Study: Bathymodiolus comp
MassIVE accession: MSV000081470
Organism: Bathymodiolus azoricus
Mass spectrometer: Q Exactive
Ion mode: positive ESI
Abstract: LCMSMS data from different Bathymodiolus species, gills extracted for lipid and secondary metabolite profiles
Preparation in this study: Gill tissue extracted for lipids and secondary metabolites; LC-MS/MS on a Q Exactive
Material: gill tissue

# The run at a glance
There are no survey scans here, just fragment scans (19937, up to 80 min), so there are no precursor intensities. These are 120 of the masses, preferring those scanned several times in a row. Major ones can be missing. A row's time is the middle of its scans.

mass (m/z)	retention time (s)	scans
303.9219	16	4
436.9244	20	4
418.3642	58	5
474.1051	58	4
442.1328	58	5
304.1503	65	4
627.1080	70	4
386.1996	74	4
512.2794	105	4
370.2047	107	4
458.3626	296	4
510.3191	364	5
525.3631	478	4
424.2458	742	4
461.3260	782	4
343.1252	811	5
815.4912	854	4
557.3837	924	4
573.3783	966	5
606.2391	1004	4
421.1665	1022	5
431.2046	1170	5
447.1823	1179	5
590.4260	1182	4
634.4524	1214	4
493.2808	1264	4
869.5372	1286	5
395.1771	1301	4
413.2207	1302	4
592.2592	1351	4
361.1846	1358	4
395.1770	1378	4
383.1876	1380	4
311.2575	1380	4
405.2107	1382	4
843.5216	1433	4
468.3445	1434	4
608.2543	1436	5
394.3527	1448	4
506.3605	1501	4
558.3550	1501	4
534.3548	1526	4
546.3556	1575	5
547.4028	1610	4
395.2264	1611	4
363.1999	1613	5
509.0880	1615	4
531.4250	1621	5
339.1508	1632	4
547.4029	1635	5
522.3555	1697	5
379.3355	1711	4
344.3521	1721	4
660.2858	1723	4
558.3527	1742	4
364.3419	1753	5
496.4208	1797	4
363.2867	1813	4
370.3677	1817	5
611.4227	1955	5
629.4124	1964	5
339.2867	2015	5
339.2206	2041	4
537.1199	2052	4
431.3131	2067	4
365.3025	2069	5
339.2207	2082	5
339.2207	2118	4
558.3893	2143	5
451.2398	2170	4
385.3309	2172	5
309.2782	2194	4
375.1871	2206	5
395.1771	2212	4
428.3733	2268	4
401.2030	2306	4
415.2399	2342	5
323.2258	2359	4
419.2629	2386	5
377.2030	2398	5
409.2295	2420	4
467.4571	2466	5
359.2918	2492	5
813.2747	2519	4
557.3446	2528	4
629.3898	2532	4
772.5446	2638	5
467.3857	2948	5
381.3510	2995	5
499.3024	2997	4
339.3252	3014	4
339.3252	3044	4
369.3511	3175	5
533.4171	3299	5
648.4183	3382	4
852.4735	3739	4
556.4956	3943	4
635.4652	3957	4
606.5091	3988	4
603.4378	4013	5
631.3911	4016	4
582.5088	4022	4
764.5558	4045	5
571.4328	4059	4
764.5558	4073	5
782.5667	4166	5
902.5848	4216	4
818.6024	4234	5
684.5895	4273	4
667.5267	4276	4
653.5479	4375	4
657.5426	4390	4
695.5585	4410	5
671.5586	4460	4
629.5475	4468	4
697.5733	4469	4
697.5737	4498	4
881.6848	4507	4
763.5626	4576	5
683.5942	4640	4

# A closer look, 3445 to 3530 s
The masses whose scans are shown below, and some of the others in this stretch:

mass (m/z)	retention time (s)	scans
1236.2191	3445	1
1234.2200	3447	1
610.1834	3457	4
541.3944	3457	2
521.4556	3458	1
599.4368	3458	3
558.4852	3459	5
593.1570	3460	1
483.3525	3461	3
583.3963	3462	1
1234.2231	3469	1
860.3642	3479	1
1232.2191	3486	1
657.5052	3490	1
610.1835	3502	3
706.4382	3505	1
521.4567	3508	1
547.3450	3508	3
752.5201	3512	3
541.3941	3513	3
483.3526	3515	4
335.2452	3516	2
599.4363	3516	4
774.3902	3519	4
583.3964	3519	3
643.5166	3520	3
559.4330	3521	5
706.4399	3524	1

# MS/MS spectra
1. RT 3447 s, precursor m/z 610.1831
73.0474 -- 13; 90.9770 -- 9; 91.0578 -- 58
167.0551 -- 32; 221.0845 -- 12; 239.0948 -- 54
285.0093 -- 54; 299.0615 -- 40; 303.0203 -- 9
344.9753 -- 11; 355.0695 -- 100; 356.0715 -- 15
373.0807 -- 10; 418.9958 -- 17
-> Reads as siloxane background ion.

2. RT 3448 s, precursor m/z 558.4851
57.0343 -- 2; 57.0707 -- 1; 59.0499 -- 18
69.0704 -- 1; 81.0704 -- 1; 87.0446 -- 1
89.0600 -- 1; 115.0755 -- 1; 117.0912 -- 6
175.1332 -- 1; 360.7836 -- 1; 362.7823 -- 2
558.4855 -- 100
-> Likely the lipid Cer 34:2;O2 (C34H65NO3, [M+Na]+). Another ion of the same compound would help confirm this.
Fragment ions: 57.0343: C3H5O+; 57.0707: C4H9+; 59.0499: C3H7O+; 117.0912: C6H13O2+; 558.4855: C34H65NNaO3+ (precursor)

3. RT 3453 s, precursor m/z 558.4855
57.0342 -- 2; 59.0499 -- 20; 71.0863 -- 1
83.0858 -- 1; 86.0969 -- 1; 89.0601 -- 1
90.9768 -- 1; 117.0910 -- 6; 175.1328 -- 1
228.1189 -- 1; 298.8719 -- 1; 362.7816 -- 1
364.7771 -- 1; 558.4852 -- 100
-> Likely the lipid Cer 34:2;O2 (C34H65NO3, [M+Na]+). Another ion of the same compound would help confirm this.
Fragment ions: 57.0342: C3H5O+; 59.0499: C3H7O+; 117.0910: C6H13O2+; 175.1328: C9H19O3+; 558.4852: C34H65NNaO3+ (precursor)

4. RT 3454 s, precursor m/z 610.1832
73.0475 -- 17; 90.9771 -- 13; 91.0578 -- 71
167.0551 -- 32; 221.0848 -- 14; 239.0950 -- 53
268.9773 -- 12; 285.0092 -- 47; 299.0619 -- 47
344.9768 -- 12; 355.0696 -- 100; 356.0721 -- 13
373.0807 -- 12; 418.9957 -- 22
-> Reads as siloxane background ion.

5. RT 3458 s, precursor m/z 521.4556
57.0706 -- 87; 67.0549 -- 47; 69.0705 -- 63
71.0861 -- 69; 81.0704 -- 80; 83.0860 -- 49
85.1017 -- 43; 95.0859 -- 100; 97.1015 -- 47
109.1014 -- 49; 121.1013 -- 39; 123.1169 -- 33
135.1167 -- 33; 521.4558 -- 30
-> Ion formula C33H61O4+; adduct and structure open. Class: Glycerolipids.
Fragment ions: 57.0706: C4H9+; 67.0549: C5H7+; 69.0705: C5H9+; 71.0861: C5H11+; 81.0704: C6H9+; 83.0860: C6H11+; 85.1017: C6H13+; 95.0859: C7H11+; 97.1015: C7H13+; 109.1014: C8H13+; 121.1013: C9H13+; 123.1169: C9H15+; 135.1167: C10H15+; 521.4558: C33H61O4+ (precursor)

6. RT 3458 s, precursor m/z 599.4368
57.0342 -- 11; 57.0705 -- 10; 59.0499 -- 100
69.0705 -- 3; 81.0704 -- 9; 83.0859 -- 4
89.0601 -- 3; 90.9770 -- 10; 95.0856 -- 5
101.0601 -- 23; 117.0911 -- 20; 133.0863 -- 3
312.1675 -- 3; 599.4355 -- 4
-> Tentatively CC(O)COC(C)COC(C)COC(C)COC(C)COCC(C)OCC(C)OCC(C)OCC(C)OCC(C)O or a related isomer (C30H62O11, [M+H]+). Class: Organooxygen compounds.
Fragment ions: 57.0342: C3H5O+; 57.0705: C4H9+; 59.0499: C3H7O+; 81.0704: C6H9+; 95.0856: C7H11+; 101.0601: C5H9O2+; 117.0911: C6H13O2+; 599.4355: C30H63O11+ (precursor)

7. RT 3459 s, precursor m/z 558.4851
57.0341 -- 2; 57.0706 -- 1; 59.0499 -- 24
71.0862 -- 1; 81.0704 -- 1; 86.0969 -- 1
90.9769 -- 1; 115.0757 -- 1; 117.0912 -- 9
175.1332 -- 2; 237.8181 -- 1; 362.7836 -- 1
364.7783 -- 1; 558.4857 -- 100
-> Likely the lipid Cer 34:2;O2 (C34H65NO3, [M+Na]+). Another ion of the same compound would help confirm this.
Fragment ions: 57.0341: C3H5O+; 59.0499: C3H7O+; 117.0912: C6H13O2+; 175.1332: C9H19O3+; 558.4857: C34H65NNaO3+ (precursor)

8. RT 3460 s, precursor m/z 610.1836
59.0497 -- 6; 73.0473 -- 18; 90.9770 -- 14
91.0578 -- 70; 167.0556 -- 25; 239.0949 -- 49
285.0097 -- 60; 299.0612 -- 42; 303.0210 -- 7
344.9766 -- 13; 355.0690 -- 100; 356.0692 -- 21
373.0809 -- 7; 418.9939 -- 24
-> Reads as siloxane background ion.

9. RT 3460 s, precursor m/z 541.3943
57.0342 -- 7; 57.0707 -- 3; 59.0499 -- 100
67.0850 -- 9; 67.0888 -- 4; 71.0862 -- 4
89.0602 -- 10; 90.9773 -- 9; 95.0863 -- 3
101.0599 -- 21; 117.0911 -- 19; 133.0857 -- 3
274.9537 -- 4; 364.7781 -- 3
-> Likely PPG (9), CC(O)COC(C)COC(C)COC(C)COC(C)COC(C)COC(C)COC(C)COC(C)CO or a close isomer (C27H56O10, [M+H]+). Class: Organooxygen compounds.
Structure candidates for C27H56O10 [M+H]+, most likely first: PPG (9), CC(O)COC(C)COC(C)COC(C)COC(C)COC(C)COC(C)COC(C)COC(C)CO: 36%; not listed: 64%
Fragment ions: 57.0342: C3H5O+; 59.0499: C3H7O+; 89.0602: C4H9O2+; 101.0599: C5H9O2+; 117.0911: C6H13O2+

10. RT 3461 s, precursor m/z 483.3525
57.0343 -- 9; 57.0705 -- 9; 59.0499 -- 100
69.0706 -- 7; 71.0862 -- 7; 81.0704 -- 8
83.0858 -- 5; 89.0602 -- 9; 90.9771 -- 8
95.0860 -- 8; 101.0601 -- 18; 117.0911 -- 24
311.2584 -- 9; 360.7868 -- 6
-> Likely PPG (8), CC(O)COC(C)COC(C)COC(C)COC(C)COC(C)COC(C)COC(C)CO or a close isomer (C24H50O9, [M+H]+). Class: Organooxygen compounds.
Structure candidates for C24H50O9 [M+H]+, most likely first: PPG (8), CC(O)COC(C)COC(C)COC(C)COC(C)COC(C)COC(C)COC(C)CO: 13%; CC(O)COC(C)COC(C)COC(C)COCC(C)OCC(C)OCC(C)OCC(C)O: 8%; not listed: 79%
Fragment ions: 57.0343: C3H5O+; 57.0705: C4H9+; 59.0499: C3H7O+; 69.0706: C5H9+; 71.0862: C5H11+; 81.0704: C6H9+; 83.0858: C6H11+; 89.0602: C4H9O2+; 95.0860: C7H11+; 101.0601: C5H9O2+; 117.0911: C6H13O2+

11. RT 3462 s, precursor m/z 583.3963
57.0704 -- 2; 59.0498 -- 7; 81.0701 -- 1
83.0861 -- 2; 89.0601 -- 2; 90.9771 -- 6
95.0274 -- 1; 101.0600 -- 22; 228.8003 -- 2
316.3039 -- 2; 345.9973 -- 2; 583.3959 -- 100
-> Fragments with one fitting formula: 101.0600 C5H9O2+, 89.0601 C4H9O2+, 83.0861 C6H11+, 81.0701 C6H9+, 59.0498 C3H7O+, 57.0704 C4H9+.

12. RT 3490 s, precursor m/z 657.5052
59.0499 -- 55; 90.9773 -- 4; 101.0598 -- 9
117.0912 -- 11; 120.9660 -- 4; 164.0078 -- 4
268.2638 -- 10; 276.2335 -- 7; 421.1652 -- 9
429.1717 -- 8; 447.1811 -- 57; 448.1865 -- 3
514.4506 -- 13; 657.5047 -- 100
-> Fragments with one fitting formula: 117.0912 C6H13O2+, 101.0598 C5H9O2+, 59.0499 C3H7O+.

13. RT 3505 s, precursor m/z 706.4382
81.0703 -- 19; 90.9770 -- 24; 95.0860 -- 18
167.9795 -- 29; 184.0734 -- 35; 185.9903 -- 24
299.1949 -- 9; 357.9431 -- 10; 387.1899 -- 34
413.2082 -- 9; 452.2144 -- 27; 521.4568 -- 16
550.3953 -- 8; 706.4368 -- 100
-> Fragments with one fitting formula: 95.0860 C7H11+, 81.0703 C6H9+.

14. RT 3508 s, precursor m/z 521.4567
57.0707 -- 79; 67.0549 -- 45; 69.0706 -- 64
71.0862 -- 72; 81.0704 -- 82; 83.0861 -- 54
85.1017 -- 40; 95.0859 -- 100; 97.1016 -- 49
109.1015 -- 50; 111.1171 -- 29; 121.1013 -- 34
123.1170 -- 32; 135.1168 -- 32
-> Likely formula C33H62O5 ([M+H-H2O]+, ion C33H61O4+).
Fragment ions: 57.0707: C4H9+; 67.0549: C5H7+; 69.0706: C5H9+; 71.0862: C5H11+; 81.0704: C6H9+; 83.0861: C6H11+; 85.1017: C6H13+; 95.0859: C7H11+; 97.1016: C7H13+; 109.1015: C8H13+; 111.1171: C8H15+; 121.1013: C9H13+; 123.1170: C9H15+; 135.1168: C10H15+

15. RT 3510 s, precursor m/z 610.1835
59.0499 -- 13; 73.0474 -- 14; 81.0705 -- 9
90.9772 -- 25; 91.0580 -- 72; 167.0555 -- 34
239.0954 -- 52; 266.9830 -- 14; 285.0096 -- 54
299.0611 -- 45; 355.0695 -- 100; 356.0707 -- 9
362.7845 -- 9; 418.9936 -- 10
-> Reads as siloxane background ion.

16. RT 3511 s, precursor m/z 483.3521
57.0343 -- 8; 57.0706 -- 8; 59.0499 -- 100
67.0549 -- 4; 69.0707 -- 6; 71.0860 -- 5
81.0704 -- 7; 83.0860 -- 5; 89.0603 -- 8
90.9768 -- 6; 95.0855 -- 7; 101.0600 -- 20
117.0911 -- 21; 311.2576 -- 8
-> [M+H]+ of C24H50O9. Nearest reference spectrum PPG (8), CC(O)COC(C)COC(C)COC(C)COC(C)COC(C)COC(C)COC(C)CO; the fit is partial, so an isomer is as likely. Class: Organic oxygen compounds / Organooxygen compounds.
Fragment ions: 57.0343: C3H5O+; 59.0499: C3H7O+; 117.0911: C6H13O2+

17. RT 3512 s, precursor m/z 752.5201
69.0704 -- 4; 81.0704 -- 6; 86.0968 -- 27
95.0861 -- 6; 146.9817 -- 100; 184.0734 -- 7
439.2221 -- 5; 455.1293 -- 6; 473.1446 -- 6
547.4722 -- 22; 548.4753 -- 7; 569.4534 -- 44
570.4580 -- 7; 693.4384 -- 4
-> Ion formula C40H76NNaO8P+; adduct and structure open. Class: Glycerophospholipids.
Fragment ions: 81.0704: C6H9+; 86.0968: C5H12N+; 95.0861: C7H11+; 146.9817: C2H5NaO4P+; 439.2221: C21H37NaO6P+

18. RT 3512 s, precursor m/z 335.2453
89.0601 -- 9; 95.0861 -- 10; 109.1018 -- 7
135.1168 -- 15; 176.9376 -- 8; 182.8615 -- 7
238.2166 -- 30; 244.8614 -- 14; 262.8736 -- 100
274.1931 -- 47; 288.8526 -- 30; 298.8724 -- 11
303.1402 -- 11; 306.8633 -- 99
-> Fragments with one fitting formula: 135.1168 C10H15+, 109.1018 C8H13+, 95.0861 C7H11+, 89.0601 C4H9O2+.

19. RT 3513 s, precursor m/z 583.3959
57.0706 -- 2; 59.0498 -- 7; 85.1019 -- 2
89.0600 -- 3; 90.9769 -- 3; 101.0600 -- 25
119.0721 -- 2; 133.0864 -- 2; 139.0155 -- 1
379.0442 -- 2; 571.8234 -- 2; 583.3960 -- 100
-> Candidate ion formulas, none certain: C29H60O9P+, score 0.57; C34H56NaO6+, score 0.12. If right, neutral C29H59O9P, [M+H]+. If C29H60O9P+: assigned product ions: 139.0155 C3H8O4P+, 133.0864 C6H13O3+, 101.0600 C5H9O2+, 89.0600 C4H9O2+, 85.1019 C6H13+, 59.0498 C3H7O+, 57.0706 C4H9+.

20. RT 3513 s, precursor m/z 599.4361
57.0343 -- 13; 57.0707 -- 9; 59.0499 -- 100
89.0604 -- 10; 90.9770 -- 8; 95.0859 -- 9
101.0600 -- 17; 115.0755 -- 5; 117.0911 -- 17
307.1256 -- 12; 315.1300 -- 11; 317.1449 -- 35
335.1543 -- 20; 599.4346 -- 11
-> Tentatively PPG (10), CC(O)COC(C)COC(C)COC(C)COC(C)COC(C)COC(C)COC(C)COC(C)COC(C)CO (C30H62O11, [M+H]+). Class: Organooxygen compounds.
Structure candidates for C30H62O11 [M+H]+, most likely first: PPG (10), CC(O)COC(C)COC(C)COC(C)COC(C)COC(C)COC(C)COC(C)COC(C)COC(C)CO: 60%; CC(O)COC(C)COC(C)COC(C)COC(C)COCC(C)OCC(C)OCC(C)OCC(C)OCC(C)O: 3%; not listed: 37%
Fragment ions: 57.0343: C3H5O+; 57.0707: C4H9+; 59.0499: C3H7O+; 89.0604: C4H9O2+; 95.0859: C7H11+; 101.0600: C5H9O2+; 115.0755: C6H11O2+; 117.0911: C6H13O2+; 315.1300: C11H23O10+; 317.1449: C11H25O10+; 599.4346: C30H63O11+ (precursor)

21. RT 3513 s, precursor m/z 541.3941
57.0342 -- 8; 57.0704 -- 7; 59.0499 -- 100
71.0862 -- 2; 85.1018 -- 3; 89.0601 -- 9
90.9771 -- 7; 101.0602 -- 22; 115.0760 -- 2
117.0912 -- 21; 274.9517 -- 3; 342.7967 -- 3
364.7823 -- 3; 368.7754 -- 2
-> Likely PPG (9), CC(O)COC(C)COC(C)COC(C)COC(C)COC(C)COC(C)COC(C)COC(C)CO or a close isomer (C27H56O10, [M+H]+). Class: Organooxygen compounds.
Structure candidates for C27H56O10 [M+H]+, most likely first: PPG (9), CC(O)COC(C)COC(C)COC(C)COC(C)COC(C)COC(C)COC(C)COC(C)CO: 36%; not listed: 64%
Fragment ions: 57.0342: C3H5O+; 57.0704: C4H9+; 59.0499: C3H7O+; 89.0601: C4H9O2+; 101.0602: C5H9O2+; 117.0912: C6H13O2+

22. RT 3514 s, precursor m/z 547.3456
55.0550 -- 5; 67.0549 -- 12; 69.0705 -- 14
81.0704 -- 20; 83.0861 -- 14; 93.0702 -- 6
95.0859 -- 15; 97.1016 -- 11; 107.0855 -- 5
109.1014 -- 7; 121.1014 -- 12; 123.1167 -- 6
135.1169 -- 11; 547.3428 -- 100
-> Candidate ion formulas, none certain: C28H51O10+, score 0.12. Fragments with one fitting formula: 135.1169 C10H15+, 123.1167 C9H15+, 121.1014 C9H13+, 109.1014 C8H13+, 107.0855 C8H11+, 97.1016 C7H13+, 95.0859 C7H11+, 93.0702 C7H9+, 83.0861 C6H11+, 81.0704 C6H9+, 69.0705 C5H9+, 67.0549 C5H7+, 55.0550 C4H7+.

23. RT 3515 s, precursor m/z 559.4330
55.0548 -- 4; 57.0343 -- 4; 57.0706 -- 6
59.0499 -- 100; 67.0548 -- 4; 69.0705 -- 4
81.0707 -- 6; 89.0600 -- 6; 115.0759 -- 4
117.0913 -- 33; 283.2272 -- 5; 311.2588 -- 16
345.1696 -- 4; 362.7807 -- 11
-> Candidate ion formulas, none certain: C33H60NaO5+, score 0.11. Fragments with one fitting formula: 117.0913 C6H13O2+, 89.0600 C4H9O2+, 81.0707 C6H9+, 59.0499 C3H7O+, 57.0706 C4H9+.

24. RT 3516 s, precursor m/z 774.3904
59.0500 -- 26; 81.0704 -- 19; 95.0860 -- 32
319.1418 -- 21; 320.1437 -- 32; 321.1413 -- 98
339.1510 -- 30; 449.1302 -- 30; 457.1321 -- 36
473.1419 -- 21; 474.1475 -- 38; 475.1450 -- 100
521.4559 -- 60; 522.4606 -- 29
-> Fragments with one fitting formula: 95.0860 C7H11+, 81.0704 C6H9+.

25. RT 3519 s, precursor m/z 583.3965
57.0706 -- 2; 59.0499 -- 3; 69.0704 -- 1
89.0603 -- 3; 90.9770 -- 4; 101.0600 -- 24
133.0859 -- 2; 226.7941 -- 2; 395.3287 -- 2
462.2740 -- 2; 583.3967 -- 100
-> Candidate ion formulas, none certain: C29H60O9P+, score 0.48; C34H56NaO6+, score 0.11; C31H60KO7+, score 0.09. Fragments with one fitting formula: 101.0600 C5H9O2+, 89.0603 C4H9O2+, 69.0704 C5H9+, 59.0499 C3H7O+, 57.0706 C4H9+.

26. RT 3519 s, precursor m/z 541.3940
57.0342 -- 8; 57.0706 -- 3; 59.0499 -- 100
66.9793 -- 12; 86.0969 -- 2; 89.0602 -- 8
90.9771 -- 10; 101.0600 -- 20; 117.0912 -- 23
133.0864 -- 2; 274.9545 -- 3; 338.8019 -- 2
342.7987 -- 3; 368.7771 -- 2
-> Likely PPG (9), CC(O)COC(C)COC(C)COC(C)COC(C)COC(C)COC(C)COC(C)COC(C)CO or a close isomer (C27H56O10, [M+H]+). Class: Organooxygen compounds.
Structure candidates for C27H56O10 [M+H]+, most likely first: PPG (9), CC(O)COC(C)COC(C)COC(C)COC(C)COC(C)COC(C)COC(C)COC(C)CO: 36%; not listed: 64%
Fragment ions: 57.0342: C3H5O+; 59.0499: C3H7O+; 89.0602: C4H9O2+; 101.0600: C5H9O2+; 117.0912: C6H13O2+

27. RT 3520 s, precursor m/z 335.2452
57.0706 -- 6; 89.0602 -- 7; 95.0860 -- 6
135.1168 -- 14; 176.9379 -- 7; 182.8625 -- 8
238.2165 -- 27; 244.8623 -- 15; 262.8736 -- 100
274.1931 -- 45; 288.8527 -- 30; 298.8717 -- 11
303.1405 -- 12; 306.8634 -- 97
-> Fragments with one fitting formula: 135.1168 C10H15+, 95.0860 C7H11+, 89.0602 C4H9O2+, 57.0706 C4H9+.

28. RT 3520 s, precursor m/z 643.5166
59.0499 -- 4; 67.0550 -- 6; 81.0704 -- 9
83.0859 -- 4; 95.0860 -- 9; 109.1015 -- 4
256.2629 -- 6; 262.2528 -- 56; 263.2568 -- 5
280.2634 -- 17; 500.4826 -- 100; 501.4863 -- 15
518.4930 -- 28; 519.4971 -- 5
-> Tentatively CCCCCCCCCC=CCCC=CC(O)C(COP(=O)(O)CCN)NC(=O)CCCCCCCCCCCCCCC or a related isomer (C36H71N2O5P, [M+H]+). Class: Sphingolipids.
Structure candidates for C36H71N2O5P [M+H]+, most likely first: CCCCCCCCCC=CCCC=CC(O)C(COP(=O)(O)CCN)NC(=O)CCCCCCCCCCCCCCC: 28%; not listed: 72%
Fragment ions: 59.0499: C3H7O+; 67.0550: C5H7+; 81.0704: C6H9+; 83.0859: C6H11+; 95.0860: C7H11+; 109.1015: C8H13+; 262.2528: C18H32N+; 280.2634: C18H34NO+; 500.4826: C34H62NO+; 518.4930: C34H64NO2+

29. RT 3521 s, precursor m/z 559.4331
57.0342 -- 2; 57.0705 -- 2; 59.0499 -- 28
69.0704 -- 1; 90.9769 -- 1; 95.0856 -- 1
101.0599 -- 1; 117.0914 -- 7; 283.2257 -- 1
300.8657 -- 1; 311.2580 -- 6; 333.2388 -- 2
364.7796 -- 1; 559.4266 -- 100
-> Candidate ion formulas, none certain: C33H60NaO5+, score 0.13. Fragments with one fitting formula: 117.0914 C6H13O2+, 69.0704 C5H9+, 59.0499 C3H7O+, 57.0705 C4H9+, 57.0342 C3H5O+.

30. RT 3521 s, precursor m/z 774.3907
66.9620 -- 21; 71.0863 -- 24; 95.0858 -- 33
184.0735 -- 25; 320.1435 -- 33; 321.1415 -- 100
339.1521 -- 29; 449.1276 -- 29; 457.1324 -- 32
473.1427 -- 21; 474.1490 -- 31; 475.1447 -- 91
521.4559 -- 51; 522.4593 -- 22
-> Fragments with one fitting formula: 95.0858 C7H11+, 71.0863 C5H11+.

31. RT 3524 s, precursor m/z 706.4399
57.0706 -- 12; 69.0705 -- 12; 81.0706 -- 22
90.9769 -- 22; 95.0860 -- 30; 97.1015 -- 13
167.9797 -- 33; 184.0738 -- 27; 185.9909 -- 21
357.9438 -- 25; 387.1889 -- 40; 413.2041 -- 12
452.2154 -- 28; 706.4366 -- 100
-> Fragments with one fitting formula: 97.1015 C7H13+, 95.0860 C7H11+, 81.0706 C6H9+, 69.0705 C5H9+, 57.0706 C4H9+.

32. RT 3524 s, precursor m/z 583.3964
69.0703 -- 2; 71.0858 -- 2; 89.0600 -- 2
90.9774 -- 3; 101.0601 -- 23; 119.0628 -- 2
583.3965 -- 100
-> Candidate ion formulas, none certain: C29H60O9P+, score 0.62. If right, neutral C29H59O9P, [M+H]+. If C29H60O9P+: fragment formulas: 101.0601 C5H9O2+, 89.0600 C4H9O2+, 71.0858 C5H11+, 69.0703 C5H9+.

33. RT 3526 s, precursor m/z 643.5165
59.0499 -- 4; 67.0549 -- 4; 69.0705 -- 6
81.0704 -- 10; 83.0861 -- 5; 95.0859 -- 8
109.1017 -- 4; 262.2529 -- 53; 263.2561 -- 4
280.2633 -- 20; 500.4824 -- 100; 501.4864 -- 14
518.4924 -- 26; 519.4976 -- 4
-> Tentatively CCCCCCCCCC=CCCC=CC(O)C(COP(=O)(O)CCN)NC(=O)CCCCCCCCCCCCCCC or a related isomer (C36H71N2O5P, [M+H]+). Class: Sphingolipids.
Structure candidates for C36H71N2O5P [M+H]+, most likely first: CCCCCCCCCC=CCCC=CC(O)C(COP(=O)(O)CCN)NC(=O)CCCCCCCCCCCCCCC: 28%; not listed: 72%
Fragment ions: 59.0499: C3H7O+; 67.0549: C5H7+; 69.0705: C5H9+; 81.0704: C6H9+; 83.0861: C6H11+; 95.0859: C7H11+; 109.1017: C8H13+; 262.2529: C18H32N+; 280.2633: C18H34NO+; 500.4824: C34H62NO+

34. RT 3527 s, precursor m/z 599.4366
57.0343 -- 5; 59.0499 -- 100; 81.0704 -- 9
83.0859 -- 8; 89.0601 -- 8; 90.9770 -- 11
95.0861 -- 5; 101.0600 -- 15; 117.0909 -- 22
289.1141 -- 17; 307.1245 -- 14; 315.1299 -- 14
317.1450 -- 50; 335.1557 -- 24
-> Tentatively PPG (10), CC(O)COC(C)COC(C)COC(C)COC(C)COC(C)COC(C)COC(C)COC(C)COC(C)CO (C30H62O11, [M+H]+).
Structure candidates for C30H62O11 [M+H]+, most likely first: PPG (10), CC(O)COC(C)COC(C)COC(C)COC(C)COC(C)COC(C)COC(C)COC(C)COC(C)CO: 61%; CC(O)COC(C)COC(C)COC(C)COC(C)COCC(C)OCC(C)OCC(C)OCC(C)OCC(C)O: 3%; not listed: 36%
Fragment ions: 57.0343: C3H5O+; 59.0499: C3H7O+; 81.0704: C6H9+; 83.0859: C6H11+; 89.0601: C4H9O2+; 95.0861: C7H11+; 101.0600: C5H9O2+; 117.0909: C6H13O2+; 289.1141: C9H21O10+; 315.1299: C11H23O10+; 317.1450: C11H25O10+

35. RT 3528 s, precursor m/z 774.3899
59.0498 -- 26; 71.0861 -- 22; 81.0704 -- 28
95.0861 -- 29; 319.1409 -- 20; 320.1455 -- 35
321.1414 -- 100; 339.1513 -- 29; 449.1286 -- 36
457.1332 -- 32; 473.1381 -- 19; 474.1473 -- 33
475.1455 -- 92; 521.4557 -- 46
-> Fragments with one fitting formula: 95.0861 C7H11+, 81.0704 C6H9+, 71.0861 C5H11+, 59.0498 C3H7O+.

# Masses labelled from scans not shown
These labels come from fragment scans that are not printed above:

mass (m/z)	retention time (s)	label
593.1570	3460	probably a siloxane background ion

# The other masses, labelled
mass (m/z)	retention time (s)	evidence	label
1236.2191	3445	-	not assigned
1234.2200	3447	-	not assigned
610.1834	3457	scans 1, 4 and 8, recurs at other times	probably a siloxane background ion (perhaps background, or a peak's tail)
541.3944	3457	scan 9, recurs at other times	likely PPG (9) or an isomer, C27H56O10 [M+H]+, usually a lab contaminant (perhaps background, or a peak's tail)
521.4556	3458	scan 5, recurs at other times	C33H61O4+ (perhaps background, or a peak's tail)
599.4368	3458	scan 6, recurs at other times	tentatively CC(O)COC(C)COC(C)COC(C)COC(C)COCC(C)OCC(C)OCC(C)OCC(C)OCC(C)O or an isomer, C30H62O11 [M+H]+, usually a lab contaminant (perhaps background, or a peak's tail)
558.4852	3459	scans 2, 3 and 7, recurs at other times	likely Cer 34:2;O2, C34H65NO3 [M+Na]+ (perhaps background, or a peak's tail)
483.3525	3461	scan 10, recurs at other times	likely PPG (8) or an isomer, C24H50O9 [M+H]+, usually a lab contaminant (perhaps background, or a peak's tail)
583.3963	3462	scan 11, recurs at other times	not assigned (perhaps background, or a peak's tail)
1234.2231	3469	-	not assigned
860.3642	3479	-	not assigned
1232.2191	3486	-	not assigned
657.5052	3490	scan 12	not assigned
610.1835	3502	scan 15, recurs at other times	probably a siloxane background ion (perhaps background, or a peak's tail)
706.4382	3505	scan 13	not assigned
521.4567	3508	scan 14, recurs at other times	probably C33H62O5 [M+H-H2O]+ (perhaps background, or a peak's tail)
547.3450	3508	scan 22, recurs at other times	not assigned (perhaps background, or a peak's tail)
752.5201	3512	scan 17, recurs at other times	C40H76NNaO8P+ (perhaps background, or a peak's tail)
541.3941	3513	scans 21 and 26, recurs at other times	likely PPG (9) or an isomer, C27H56O10 [M+H]+, usually a lab contaminant (perhaps background, or a peak's tail)
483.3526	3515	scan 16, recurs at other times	tentatively PPG (8) or an isomer, C24H50O9 [M+H]+, usually a lab contaminant (perhaps background, or a peak's tail)
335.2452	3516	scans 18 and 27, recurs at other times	not assigned (perhaps background, or a peak's tail)
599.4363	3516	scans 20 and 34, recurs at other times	tentatively PPG (10), C30H62O11 [M+H]+, usually a lab contaminant (perhaps background, or a peak's tail)
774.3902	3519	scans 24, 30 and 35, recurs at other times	not assigned (perhaps background, or a peak's tail)
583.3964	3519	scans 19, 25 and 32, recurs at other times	not assigned (perhaps background, or a peak's tail)
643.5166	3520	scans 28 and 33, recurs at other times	tentatively CCCCCCCCCC=CCCC=CC(O)C(COP(=O)(O)CCN)NC(=O)CCCCCCCCCCCCCCC or an isomer, C36H71N2O5P [M+H]+ (perhaps background, or a peak's tail)
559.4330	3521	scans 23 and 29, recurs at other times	not assigned (perhaps background, or a peak's tail)
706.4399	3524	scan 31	not assigned